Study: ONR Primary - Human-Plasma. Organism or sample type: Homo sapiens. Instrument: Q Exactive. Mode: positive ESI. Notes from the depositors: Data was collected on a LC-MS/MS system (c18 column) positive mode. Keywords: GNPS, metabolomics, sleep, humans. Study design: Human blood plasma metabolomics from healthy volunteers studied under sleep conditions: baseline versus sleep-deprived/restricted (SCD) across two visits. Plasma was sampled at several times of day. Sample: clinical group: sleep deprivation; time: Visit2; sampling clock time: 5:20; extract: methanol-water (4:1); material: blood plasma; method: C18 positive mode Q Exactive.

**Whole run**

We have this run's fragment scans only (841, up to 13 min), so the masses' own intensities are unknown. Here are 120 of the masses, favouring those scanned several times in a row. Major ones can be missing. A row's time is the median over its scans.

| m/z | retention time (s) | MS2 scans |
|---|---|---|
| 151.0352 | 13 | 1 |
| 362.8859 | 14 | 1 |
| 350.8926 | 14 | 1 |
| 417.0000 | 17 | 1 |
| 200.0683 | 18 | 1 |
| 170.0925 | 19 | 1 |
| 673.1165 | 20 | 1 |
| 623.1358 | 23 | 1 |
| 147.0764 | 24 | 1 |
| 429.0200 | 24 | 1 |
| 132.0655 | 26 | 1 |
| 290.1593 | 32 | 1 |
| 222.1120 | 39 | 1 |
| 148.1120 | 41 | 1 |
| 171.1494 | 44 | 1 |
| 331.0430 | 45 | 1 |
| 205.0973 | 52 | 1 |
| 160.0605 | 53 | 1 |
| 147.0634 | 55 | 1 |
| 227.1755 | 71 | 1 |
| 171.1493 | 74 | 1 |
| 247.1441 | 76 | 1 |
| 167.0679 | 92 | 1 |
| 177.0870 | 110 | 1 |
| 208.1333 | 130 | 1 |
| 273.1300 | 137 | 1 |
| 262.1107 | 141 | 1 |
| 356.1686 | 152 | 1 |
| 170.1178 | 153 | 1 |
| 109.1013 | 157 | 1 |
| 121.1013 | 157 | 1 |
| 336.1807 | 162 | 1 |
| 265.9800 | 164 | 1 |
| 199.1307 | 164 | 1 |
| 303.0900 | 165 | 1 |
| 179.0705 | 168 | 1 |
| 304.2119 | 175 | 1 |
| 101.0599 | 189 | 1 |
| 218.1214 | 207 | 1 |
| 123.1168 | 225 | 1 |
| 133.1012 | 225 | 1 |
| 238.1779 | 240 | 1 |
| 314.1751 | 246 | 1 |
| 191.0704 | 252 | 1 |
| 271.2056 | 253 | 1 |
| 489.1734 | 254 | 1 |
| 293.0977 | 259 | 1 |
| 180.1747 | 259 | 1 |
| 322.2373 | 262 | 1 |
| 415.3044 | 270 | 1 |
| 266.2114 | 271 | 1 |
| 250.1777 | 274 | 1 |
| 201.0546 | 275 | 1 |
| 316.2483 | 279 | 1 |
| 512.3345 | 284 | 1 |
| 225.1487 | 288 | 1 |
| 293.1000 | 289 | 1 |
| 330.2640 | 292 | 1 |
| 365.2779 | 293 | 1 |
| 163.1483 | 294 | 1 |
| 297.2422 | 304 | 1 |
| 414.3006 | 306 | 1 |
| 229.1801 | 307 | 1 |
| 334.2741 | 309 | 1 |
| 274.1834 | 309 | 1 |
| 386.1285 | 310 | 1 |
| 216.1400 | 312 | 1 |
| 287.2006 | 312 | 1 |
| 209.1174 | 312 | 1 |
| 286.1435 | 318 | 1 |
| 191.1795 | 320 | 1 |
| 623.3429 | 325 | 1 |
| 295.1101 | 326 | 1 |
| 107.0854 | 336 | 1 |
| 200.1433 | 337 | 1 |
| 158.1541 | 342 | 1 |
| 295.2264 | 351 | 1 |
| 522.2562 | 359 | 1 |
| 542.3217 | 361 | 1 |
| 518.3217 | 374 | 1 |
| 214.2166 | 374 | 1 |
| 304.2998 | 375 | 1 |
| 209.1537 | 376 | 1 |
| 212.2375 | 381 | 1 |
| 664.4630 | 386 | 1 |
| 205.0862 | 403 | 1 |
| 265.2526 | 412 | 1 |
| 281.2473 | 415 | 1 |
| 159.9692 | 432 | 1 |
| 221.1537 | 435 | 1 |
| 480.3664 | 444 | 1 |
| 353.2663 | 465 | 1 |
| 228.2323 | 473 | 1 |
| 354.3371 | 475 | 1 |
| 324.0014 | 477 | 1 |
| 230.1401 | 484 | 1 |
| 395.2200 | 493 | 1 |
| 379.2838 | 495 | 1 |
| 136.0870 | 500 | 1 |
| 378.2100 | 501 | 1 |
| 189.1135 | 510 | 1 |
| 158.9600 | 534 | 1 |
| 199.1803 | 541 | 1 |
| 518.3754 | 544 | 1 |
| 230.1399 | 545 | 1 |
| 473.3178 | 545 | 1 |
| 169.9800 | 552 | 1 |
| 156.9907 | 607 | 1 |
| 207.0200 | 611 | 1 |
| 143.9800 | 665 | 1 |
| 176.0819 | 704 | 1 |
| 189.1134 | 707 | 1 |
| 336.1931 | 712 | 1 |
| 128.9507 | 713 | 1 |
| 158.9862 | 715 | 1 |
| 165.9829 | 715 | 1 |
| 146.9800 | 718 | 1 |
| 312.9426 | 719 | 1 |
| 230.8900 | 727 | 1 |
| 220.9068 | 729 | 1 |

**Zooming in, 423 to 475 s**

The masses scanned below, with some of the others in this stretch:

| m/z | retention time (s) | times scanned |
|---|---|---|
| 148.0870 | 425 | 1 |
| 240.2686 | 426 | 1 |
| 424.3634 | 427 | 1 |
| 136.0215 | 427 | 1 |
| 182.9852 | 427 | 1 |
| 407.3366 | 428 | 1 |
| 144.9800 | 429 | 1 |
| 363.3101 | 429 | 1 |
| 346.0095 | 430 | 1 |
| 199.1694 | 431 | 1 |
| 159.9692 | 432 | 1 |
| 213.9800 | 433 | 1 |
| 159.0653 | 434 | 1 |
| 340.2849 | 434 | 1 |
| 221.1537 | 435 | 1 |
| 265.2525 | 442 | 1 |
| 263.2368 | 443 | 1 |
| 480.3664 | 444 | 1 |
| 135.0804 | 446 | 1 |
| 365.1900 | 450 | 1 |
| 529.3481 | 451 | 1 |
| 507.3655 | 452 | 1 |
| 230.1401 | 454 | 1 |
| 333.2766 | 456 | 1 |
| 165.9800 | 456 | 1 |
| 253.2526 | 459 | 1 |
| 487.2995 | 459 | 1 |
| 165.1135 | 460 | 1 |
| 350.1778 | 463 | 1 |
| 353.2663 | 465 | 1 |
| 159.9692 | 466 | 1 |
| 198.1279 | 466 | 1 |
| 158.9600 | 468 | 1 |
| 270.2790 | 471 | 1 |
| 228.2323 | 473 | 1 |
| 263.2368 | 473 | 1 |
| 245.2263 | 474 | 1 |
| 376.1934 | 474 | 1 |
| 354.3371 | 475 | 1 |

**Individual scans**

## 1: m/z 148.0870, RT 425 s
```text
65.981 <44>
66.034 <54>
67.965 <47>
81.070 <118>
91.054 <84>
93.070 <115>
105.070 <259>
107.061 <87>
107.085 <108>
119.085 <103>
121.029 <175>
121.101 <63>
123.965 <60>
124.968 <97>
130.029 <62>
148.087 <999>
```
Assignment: Composition C8H10N3+; not identified further.

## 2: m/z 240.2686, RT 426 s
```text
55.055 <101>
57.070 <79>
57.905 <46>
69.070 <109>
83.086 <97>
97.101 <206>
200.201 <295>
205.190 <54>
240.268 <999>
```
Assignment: Composition C16H34N+; not identified further.
Assigned peaks: 55.055: C4H7+ loss of C12H27N; 57.070: C4H9+ loss of C12H25N; 69.070: C5H9+ loss of C11H25N; 83.086: C6H11+ loss of C10H23N; 97.101: C7H13+ loss of C9H21N; 240.268: precursor

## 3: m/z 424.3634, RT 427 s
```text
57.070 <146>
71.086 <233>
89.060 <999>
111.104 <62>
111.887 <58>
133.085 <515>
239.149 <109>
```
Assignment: [M+NH4]+ of C22H46O6; a weak lead is Laureth-5, CCCCCCCCCCCCOCCOCCOCCOCCOCCO or something close to it. Class: Organooxygen compounds.
Assigned peaks: 57.070: C4H9+; 71.086: C5H11+; 239.149: C10H23O6+ loss of C12H27N

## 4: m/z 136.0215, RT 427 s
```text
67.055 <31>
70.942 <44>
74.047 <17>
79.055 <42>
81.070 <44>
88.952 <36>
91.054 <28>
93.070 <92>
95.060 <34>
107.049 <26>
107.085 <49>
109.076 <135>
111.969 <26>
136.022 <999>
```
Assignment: Reads as inorganic or metal-containing ion. This scan alone may not settle the call.

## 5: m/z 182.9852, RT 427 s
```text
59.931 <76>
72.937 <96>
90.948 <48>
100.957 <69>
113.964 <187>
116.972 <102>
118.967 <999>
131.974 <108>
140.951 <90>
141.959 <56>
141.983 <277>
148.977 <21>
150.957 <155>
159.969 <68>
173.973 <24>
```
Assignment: Reads as inorganic or metal-containing ion.

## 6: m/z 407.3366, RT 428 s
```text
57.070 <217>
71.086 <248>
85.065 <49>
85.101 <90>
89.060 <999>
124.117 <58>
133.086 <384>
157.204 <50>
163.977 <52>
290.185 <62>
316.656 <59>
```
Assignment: Elutes with scan 3, and the two masses fit one molecule, C22H46O6, as [M+NH4]+ there and [M+H]+ here. Likely Laureth-5, CCCCCCCCCCCCOCCOCCOCCOCCOCCO or a close isomer (C22H46O6, [M+H]+). Class: Organooxygen compounds.
Assigned peaks: 57.070: C4H9+; 71.086: C5H11+; 85.065: C5H9O+; 85.101: C6H13+

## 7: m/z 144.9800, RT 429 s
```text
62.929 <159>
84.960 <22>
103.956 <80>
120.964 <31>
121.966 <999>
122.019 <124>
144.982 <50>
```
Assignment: Reads as inorganic or metal-containing ion.

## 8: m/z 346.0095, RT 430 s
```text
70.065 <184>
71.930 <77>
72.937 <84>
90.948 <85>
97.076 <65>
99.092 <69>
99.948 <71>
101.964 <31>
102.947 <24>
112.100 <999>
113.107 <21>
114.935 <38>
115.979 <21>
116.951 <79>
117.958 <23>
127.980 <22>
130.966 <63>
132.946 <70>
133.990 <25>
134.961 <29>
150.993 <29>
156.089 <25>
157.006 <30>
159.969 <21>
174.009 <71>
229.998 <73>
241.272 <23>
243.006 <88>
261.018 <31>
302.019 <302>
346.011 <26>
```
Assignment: Neutral losses: CO2 to 302.019. By mass alone: 99.092 C5H11N2+, 97.076 C5H9N2+, 70.065 C4H8N+. No confident formula. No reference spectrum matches.

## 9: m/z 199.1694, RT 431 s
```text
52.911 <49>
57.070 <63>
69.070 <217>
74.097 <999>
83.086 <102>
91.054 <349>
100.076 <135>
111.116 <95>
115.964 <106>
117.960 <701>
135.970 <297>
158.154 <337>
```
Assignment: Likely formula C12H22O2 ([M+H]+, ion C12H23O2+). Much of the strong signal is not assigned to this ion.

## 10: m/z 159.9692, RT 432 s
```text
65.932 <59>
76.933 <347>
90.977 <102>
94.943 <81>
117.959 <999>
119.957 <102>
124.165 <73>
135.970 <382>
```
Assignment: Reads as inorganic or metal-containing ion.

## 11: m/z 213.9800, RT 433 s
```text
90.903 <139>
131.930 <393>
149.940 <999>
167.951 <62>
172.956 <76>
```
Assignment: Reads as inorganic or metal-containing ion.

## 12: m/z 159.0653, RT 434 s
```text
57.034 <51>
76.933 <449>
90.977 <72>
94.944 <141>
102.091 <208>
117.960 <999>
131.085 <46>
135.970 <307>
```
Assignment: Reads as inorganic or metal-containing ion.

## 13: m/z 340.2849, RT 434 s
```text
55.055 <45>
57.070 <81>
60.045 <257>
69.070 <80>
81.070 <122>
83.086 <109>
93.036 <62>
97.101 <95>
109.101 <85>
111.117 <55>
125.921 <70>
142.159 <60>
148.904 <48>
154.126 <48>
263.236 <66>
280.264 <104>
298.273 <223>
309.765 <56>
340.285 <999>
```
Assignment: Composition C20H38NO3+; not identified further.
Assigned peaks: 55.055: C4H7+; 57.070: C4H9+; 60.045: C2H6NO+; 69.070: C5H9+; 81.070: C6H9+; 83.086: C6H11+; 97.101: C7H13+; 109.101: C8H13+; 111.117: C8H15+; 142.159: C9H20N+ loss of C11H18O3; 263.236: C18H31O+ loss of C2H7NO2; 280.264: C18H34NO+ loss of C2H4O2; 298.273: C18H36NO2+ loss of C2H2O; 340.285: precursor

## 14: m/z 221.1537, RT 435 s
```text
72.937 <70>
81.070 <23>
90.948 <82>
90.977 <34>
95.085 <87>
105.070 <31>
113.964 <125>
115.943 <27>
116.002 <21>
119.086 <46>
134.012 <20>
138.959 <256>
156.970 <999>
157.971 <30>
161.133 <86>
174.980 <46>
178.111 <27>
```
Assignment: Tentative composition C14H21O2+. Much of the strong signal is not assigned to this ion.

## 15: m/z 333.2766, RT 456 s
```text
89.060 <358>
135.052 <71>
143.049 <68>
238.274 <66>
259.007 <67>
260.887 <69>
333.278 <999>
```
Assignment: Composition C20H38NaO2+; not identified further. Another ion of the same compound would help confirm this.

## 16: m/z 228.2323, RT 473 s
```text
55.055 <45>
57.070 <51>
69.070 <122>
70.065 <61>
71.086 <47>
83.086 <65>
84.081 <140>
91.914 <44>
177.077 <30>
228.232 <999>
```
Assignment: Composition C14H30NO+; not identified further.
Assigned peaks: 55.055: C4H7+ loss of C10H23NO; 57.070: C4H9+ loss of C10H21NO; 69.070: C5H9+ loss of C9H21NO; 70.065: C4H8N+ loss of C10H22O; 71.086: C5H11+ loss of C9H19NO; 83.086: C6H11+ loss of C8H19NO; 84.081: C5H10N+ loss of C9H20O; 228.232: precursor

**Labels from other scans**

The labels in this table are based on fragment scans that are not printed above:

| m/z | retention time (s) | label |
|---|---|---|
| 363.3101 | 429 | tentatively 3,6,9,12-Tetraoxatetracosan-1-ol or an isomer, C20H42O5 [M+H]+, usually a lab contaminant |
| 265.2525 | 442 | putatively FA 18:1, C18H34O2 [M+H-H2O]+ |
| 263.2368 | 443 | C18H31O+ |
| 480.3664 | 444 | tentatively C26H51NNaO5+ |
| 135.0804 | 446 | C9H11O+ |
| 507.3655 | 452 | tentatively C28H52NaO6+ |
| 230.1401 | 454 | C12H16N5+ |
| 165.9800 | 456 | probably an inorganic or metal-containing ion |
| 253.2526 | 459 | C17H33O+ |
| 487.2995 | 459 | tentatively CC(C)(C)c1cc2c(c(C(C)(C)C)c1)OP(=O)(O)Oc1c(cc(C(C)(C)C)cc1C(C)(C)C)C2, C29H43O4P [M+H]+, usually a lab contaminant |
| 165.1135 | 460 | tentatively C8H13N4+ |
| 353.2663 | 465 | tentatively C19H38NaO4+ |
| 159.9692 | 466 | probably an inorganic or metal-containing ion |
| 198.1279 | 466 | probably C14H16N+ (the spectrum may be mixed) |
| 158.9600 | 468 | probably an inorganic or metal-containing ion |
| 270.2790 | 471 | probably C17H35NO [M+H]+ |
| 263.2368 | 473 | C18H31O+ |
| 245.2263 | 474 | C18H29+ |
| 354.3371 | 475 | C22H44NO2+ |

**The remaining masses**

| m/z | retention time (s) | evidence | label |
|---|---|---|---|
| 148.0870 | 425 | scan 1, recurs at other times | probably C8H10N3+ (perhaps background, or a peak's tail) |
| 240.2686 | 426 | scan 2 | C16H34N+ |
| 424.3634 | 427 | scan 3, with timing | probably [M+NH4]+ of the molecule that gives 407.3366 (likely Laureth-5 or an isomer), usually a lab contaminant |
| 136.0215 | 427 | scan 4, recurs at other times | probably an inorganic or metal-containing ion (perhaps background, or a peak's tail) |
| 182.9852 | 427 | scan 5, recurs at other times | probably an inorganic or metal-containing ion (perhaps background, or a peak's tail) |
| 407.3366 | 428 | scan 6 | likely Laureth-5 or an isomer, C22H46O6 [M+H]+, usually a lab contaminant |
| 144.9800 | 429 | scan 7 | probably an inorganic or metal-containing ion |
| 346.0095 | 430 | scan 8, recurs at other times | not assigned (perhaps background, or a peak's tail) |
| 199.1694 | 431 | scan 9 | probably C12H22O2 [M+H]+ (the spectrum may be mixed) |
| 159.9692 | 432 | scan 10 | probably an inorganic or metal-containing ion |
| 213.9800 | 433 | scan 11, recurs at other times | probably an inorganic or metal-containing ion (perhaps background, or a peak's tail) |
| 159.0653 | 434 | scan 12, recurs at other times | probably an inorganic or metal-containing ion (perhaps background, or a peak's tail) |
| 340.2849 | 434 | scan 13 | C20H38NO3+ |
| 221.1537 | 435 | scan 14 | tentatively C14H21O2+ (the spectrum may be mixed) |
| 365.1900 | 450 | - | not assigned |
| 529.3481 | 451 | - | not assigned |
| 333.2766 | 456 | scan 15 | probably C20H38NaO2+ |
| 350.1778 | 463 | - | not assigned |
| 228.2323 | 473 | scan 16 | C14H30NO+ |
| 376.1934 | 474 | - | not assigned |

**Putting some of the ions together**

- At 428 s, 2 masses probably come from one molecule, likely Laureth-5 or an isomer (C22H46O6), usually a lab contaminant: 407.3366 [M+H]+ and 424.3634 [M+NH4]+.